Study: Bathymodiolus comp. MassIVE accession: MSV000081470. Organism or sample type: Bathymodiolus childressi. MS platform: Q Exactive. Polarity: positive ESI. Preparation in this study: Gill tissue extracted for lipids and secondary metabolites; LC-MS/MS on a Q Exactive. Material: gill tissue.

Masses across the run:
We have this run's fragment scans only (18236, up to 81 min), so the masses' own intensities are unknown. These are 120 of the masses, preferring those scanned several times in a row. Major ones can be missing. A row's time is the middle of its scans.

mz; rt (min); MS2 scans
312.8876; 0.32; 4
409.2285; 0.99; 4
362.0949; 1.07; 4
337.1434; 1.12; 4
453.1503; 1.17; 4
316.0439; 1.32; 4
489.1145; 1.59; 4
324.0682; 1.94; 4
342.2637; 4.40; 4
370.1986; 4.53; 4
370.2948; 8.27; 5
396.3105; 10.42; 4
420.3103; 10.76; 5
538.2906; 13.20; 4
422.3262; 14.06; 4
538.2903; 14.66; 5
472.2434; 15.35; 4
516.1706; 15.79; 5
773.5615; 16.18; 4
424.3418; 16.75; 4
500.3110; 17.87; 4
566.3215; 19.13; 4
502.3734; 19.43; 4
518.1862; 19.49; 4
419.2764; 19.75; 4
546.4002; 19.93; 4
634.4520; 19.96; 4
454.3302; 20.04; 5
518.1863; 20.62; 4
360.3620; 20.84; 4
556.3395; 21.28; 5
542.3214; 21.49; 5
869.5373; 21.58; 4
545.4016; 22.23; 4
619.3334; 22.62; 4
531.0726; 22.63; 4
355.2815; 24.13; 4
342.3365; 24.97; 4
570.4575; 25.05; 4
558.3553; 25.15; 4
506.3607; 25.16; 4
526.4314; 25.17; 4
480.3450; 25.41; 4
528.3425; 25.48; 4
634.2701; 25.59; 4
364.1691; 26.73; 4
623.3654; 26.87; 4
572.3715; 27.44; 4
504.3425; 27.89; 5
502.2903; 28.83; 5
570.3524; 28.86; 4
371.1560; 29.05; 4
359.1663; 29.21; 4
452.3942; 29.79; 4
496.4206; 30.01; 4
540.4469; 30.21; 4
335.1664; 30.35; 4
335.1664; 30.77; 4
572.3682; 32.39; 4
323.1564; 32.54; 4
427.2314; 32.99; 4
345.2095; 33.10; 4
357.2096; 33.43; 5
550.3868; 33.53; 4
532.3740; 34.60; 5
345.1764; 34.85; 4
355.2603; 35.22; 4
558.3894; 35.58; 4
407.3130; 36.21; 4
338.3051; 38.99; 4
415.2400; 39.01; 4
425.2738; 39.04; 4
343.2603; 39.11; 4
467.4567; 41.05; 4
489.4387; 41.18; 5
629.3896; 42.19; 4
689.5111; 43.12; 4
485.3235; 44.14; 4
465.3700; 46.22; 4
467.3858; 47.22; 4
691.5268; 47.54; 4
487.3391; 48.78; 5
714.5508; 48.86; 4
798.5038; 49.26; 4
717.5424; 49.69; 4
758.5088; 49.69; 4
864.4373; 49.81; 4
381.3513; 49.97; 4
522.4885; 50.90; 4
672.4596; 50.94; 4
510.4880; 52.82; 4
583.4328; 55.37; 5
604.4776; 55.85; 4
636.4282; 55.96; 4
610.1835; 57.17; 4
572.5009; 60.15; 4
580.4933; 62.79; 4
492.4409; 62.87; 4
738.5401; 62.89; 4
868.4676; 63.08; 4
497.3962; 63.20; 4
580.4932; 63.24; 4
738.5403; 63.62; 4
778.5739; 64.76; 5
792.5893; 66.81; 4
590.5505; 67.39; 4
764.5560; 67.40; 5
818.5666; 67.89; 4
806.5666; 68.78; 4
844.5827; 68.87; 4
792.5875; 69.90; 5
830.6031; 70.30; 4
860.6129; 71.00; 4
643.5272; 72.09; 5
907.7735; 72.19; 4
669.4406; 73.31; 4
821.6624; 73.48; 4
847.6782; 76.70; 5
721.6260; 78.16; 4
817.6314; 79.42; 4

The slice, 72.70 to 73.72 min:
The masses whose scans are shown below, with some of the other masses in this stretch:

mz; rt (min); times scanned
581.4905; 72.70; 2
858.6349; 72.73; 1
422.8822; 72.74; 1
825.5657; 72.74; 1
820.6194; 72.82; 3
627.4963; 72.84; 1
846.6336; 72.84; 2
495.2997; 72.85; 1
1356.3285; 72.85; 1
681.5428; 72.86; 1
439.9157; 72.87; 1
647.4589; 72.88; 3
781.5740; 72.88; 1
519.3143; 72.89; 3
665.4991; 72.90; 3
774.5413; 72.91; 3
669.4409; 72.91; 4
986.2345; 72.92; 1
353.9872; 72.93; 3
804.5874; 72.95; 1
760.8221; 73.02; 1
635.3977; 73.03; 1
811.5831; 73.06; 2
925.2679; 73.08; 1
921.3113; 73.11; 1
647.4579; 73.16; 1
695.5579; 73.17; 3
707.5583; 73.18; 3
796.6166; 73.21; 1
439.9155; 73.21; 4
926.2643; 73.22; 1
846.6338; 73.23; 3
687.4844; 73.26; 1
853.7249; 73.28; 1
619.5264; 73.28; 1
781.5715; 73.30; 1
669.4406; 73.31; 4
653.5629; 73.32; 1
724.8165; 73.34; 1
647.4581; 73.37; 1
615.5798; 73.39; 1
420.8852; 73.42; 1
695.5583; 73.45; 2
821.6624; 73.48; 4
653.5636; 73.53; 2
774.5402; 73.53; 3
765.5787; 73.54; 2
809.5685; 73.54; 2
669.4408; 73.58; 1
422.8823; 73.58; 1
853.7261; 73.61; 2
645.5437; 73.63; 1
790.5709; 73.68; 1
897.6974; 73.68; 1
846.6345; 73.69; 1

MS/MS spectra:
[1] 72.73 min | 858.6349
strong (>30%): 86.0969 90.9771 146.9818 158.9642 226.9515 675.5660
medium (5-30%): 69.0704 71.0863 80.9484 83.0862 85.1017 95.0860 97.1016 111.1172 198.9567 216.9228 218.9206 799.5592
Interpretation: Small ions: 111.1172 C8H15+, 97.1016 C7H13+, 95.0860 C7H11+, 86.0969 C5H12N+, 85.1017 C6H13+, 83.0862 C6H11+, 71.0863 C5H11+, 69.0704 C5H9+. No confident formula. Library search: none.

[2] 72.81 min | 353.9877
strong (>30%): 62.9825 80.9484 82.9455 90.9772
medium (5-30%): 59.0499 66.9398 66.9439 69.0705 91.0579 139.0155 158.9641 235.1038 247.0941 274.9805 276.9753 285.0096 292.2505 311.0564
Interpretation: Likely inorganic or metal-containing ion. Confidence 0.80.

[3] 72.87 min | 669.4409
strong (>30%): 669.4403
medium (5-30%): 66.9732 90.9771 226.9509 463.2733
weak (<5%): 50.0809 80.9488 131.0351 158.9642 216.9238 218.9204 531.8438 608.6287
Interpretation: Composition C42H63NaO3P+; not identified further. This ion alone may not settle the call.

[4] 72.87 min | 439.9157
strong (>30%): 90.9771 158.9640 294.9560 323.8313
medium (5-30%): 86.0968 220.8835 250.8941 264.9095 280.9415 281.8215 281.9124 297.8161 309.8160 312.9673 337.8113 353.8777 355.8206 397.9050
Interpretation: Likely inorganic or metal-containing ion. Confidence 0.80.

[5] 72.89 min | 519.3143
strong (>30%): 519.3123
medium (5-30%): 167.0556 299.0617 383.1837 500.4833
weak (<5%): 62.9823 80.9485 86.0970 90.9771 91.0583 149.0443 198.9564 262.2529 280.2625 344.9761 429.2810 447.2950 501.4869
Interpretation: Small ions: 86.0970 C5H12N+. Often a marker: 86.0970 (leucine or isoleucine immonium); isomers are possible. No confident formula. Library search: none.

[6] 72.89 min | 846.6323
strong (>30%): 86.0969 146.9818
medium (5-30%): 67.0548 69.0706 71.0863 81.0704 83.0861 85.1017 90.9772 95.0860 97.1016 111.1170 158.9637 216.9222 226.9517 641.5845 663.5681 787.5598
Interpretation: Precursor loses C3H9N to 787.5598. Small ions: 111.1170 C8H15+, 97.1016 C7H13+, 95.0860 C7H11+, 86.0969 C5H12N+, 85.1017 C6H13+, 83.0861 C6H11+, 81.0704 C6H9+, 69.0706 C5H9+, 67.0548 C5H7+. No confident formula. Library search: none.

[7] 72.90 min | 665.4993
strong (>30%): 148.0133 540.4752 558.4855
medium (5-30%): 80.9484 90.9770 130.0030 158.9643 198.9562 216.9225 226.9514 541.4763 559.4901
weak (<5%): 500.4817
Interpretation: C36H71N2NaO5P+; most likely C36H71N2O5P as [M+Na]+. No structure assigned. This ion alone may not settle the call. Confidence 0.72.
Annotated peaks:
  148.0133: C2H8NNaO3P+
  540.4752: C34H63NNaO2+ loss of C2H8NO3P

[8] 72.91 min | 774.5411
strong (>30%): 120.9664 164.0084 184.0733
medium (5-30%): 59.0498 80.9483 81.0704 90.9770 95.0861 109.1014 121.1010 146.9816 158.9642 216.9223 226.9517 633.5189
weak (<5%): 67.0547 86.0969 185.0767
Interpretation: Tentative composition C43H78NNaO7P+. Confidence 0.79. Likely class: Glycerophospholipids.
Annotated peaks:
  59.0498: C3H7O+
  81.0704: C6H9+
  86.0969: C5H12N+
  95.0861: C7H11+
  109.1014: C8H13+
  121.1010: C9H13+
  146.9816: C2H5NaO4P+
  164.0084: C2H8NNaO4P+

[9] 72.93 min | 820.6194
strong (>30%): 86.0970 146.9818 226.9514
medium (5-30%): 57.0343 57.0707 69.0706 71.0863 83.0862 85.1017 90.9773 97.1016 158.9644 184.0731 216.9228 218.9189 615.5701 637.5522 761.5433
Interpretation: Tentatively the lipid PC O-38:3 (C46H88NO7P, [M+Na]+). Confidence 0.55.
Annotated peaks:
  57.0343: C3H5O+
  57.0707: C4H9+
  69.0706: C5H9+
  71.0863: C5H11+
  83.0862: C6H11+
  85.1017: C6H13+
  86.0970: C5H12N+
  97.1016: C7H13+
  146.9818: C2H5NaO4P+
  615.5701: C39H76NaO3+

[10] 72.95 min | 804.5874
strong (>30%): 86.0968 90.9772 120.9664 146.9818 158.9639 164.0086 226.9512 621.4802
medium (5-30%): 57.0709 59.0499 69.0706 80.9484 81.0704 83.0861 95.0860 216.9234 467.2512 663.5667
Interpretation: Tentative composition C45H84NNaO7P+.

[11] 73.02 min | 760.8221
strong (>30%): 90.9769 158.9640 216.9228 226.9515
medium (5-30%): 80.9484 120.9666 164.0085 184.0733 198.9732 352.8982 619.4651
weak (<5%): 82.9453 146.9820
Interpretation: Reads as salt cluster ion (C10H10O20ClNa12+). Confidence 0.74.

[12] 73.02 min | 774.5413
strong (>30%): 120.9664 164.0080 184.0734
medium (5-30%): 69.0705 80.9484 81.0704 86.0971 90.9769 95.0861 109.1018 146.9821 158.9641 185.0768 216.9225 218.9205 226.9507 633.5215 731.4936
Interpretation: Tentative composition C43H78NNaO7P+. Confidence 0.79. Likely class: Glycerophospholipids.
Annotated peaks:
  69.0705: C5H9+
  81.0704: C6H9+
  86.0971: C5H12N+
  95.0861: C7H11+
  109.1018: C8H13+
  146.9821: C2H5NaO4P+
  164.0080: C2H8NNaO4P+
  633.5215: C41H70NaO3+ loss of C2H8NO4P

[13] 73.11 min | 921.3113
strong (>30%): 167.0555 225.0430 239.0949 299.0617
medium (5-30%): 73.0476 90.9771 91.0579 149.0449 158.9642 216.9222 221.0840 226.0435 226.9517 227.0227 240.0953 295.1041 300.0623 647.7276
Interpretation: Likely siloxane background ion. Confidence 0.95.

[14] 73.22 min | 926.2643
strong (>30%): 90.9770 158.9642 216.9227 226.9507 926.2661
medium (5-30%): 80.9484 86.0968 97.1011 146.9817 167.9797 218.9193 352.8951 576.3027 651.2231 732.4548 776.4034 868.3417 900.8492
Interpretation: Small ions: 97.1011 C7H13+, 86.0968 C5H12N+. Often a marker: 86.0968 (leucine or isoleucine immonium); isomers are possible. No confident formula. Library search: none.

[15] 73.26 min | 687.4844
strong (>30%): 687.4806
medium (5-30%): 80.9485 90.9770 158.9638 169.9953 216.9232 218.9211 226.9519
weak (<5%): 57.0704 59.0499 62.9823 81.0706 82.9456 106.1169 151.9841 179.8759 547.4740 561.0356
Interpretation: Small ions: 81.0706 C6H9+, 57.0704 C4H9+. No confident formula. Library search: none.

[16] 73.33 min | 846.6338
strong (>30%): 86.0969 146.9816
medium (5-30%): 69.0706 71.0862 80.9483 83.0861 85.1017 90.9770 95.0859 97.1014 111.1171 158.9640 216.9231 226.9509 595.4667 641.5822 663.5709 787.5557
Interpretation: Tentative composition C48H90NNaO7P+. The call may need more than this one scan. Confidence 0.78.
Annotated peaks:
  69.0706: C5H9+
  71.0862: C5H11+
  83.0861: C6H11+
  85.1017: C6H13+
  86.0969: C5H12N+
  95.0859: C7H11+
  97.1014: C7H13+
  111.1171: C8H15+
  146.9816: C2H5NaO4P+

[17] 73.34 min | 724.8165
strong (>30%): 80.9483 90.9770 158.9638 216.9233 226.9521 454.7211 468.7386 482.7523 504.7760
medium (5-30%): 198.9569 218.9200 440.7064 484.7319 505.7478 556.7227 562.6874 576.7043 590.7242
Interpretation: No confident formula. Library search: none.

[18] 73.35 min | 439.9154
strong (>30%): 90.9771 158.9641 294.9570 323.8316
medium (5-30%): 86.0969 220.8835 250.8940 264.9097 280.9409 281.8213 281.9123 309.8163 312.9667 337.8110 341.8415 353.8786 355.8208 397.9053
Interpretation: Likely inorganic or metal-containing ion. Confidence 0.80.

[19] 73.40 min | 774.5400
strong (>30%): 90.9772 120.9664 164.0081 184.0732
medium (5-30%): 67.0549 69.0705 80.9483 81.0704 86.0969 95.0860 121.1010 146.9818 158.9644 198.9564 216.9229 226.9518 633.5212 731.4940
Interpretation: Tentative composition C43H78NNaO7P+. Confidence 0.79. Likely class: Glycerophospholipids.
Annotated peaks:
  67.0549: C5H7+
  69.0705: C5H9+
  81.0704: C6H9+
  86.0969: C5H12N+
  95.0860: C7H11+
  121.1010: C9H13+
  146.9818: C2H5NaO4P+
  164.0081: C2H8NNaO4P+

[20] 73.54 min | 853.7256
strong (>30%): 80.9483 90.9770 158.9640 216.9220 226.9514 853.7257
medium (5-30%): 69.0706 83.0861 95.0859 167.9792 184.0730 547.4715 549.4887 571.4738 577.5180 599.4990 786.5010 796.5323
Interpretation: Composition C53H98NaO6+; not identified further. Much of the strong signal is not assigned to this ion.

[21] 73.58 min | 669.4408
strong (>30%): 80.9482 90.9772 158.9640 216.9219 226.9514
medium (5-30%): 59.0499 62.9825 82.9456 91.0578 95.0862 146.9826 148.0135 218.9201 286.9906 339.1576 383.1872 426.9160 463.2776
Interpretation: Tentative composition C42H63NaO3P+. This ion alone may not settle the call. Much of the strong signal is not assigned to this ion.

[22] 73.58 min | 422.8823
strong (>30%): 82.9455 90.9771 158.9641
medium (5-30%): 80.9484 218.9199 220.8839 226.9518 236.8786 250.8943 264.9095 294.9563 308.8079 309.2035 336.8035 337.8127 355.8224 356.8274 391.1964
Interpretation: Likely inorganic or metal-containing ion. Confidence 0.80.

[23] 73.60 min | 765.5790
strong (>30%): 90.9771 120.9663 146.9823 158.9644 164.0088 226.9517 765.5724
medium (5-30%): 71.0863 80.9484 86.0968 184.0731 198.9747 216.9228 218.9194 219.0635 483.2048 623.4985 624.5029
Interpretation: Small ions: 86.0968 C5H12N+, 71.0863 C5H11+. No confident formula. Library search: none.

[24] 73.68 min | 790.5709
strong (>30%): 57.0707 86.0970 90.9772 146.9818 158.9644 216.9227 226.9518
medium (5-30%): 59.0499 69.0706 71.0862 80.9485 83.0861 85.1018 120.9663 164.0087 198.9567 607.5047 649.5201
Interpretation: Small ions: 86.0970 C5H12N+, 85.1018 C6H13+, 83.0861 C6H11+, 71.0862 C5H11+, 59.0499 C3H7O+. No confident formula. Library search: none.

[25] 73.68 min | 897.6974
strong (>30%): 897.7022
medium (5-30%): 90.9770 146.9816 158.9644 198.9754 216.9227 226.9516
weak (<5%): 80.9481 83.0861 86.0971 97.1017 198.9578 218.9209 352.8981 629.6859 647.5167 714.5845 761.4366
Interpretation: Small ions: 97.1017 C7H13+, 86.0971 C5H12N+, 83.0861 C6H11+. Often a marker: 86.0971 (leucine or isoleucine immonium); isomers are possible. No confident formula. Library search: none.

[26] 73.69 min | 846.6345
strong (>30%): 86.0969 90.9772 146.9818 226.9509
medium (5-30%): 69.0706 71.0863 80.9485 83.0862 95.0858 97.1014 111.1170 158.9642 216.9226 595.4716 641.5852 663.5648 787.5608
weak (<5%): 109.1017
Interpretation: Tentative composition C48H90NNaO7P+. The call may need more than this one scan. Confidence 0.70.
Annotated peaks:
  69.0706: C5H9+
  71.0863: C5H11+
  83.0862: C6H11+
  86.0969: C5H12N+
  95.0858: C7H11+
  97.1014: C7H13+
  109.1017: C8H13+
  111.1170: C8H15+
  146.9818: C2H5NaO4P+
  641.5852: C41H78NaO3+

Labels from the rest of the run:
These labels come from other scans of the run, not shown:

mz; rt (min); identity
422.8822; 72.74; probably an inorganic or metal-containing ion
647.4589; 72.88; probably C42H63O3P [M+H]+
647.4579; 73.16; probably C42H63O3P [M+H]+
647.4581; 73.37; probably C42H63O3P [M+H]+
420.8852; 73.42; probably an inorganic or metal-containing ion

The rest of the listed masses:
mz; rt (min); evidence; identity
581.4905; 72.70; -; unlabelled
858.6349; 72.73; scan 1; unlabelled
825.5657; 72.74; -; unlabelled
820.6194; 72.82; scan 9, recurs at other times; tentatively PC O-38:3, C46H88NO7P [M+Na]+ (perhaps background, or a peak's tail)
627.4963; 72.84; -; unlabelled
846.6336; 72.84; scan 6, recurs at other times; unlabelled (perhaps background, or a peak's tail)
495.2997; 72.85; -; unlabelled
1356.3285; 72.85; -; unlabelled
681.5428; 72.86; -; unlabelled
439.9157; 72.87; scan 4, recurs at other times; probably an inorganic or metal-containing ion (perhaps background, or a peak's tail)
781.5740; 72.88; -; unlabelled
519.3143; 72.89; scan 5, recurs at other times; unlabelled (perhaps background, or a peak's tail)
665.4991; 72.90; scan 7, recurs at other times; probably C36H71N2O5P [M+Na]+ (perhaps background, or a peak's tail)
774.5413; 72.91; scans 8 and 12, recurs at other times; tentatively C43H78NNaO7P+ (perhaps background, or a peak's tail)
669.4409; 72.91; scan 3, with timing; probably [M+Na]+ of the molecule that gives 647.4589 (C42H63O3P)
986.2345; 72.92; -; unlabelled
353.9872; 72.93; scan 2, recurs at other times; probably an inorganic or metal-containing ion (perhaps background, or a peak's tail)
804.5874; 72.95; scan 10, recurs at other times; tentatively C45H84NNaO7P+ (perhaps background, or a peak's tail)
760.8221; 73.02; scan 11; probably a salt cluster ion
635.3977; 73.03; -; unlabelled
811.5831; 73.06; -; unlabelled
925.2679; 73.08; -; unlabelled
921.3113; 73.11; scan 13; probably a siloxane background ion
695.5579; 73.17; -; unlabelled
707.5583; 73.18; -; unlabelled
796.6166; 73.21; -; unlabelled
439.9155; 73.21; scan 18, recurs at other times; probably an inorganic or metal-containing ion (perhaps background, or a peak's tail)
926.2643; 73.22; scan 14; unlabelled
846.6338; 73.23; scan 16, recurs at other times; tentatively C48H90NNaO7P+ (perhaps background, or a peak's tail)
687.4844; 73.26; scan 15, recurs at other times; unlabelled (perhaps background, or a peak's tail)
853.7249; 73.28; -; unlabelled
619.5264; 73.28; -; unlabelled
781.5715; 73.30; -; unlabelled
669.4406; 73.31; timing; probably [M+Na]+ of the molecule that gives 647.4581 (C42H63O3P)
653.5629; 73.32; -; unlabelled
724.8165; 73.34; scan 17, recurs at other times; unlabelled (perhaps background, or a peak's tail)
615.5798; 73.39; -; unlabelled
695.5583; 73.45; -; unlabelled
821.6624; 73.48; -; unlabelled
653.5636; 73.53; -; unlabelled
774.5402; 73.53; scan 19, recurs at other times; tentatively C43H78NNaO7P+ (perhaps background, or a peak's tail)
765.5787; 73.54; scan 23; unlabelled
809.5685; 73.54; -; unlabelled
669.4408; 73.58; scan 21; tentatively C42H63NaO3P+ (the spectrum may be mixed)
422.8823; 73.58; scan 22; probably an inorganic or metal-containing ion
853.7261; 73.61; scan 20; probably C53H98NaO6+ (the spectrum may be mixed)
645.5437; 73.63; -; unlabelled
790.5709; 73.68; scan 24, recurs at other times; unlabelled (perhaps background, or a peak's tail)
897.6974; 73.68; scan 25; unlabelled
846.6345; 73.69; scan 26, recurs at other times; tentatively C48H90NNaO7P+ (perhaps background, or a peak's tail)

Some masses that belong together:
- At 72.88 min, 2 masses probably come from one molecule, C42H63O3P: 647.4589 [M+H]+ and 669.4409 [M+Na]+.
- At 73.37 min, 2 masses probably come from one molecule, C42H63O3P: 647.4581 [M+H]+ and 669.4406 [M+Na]+.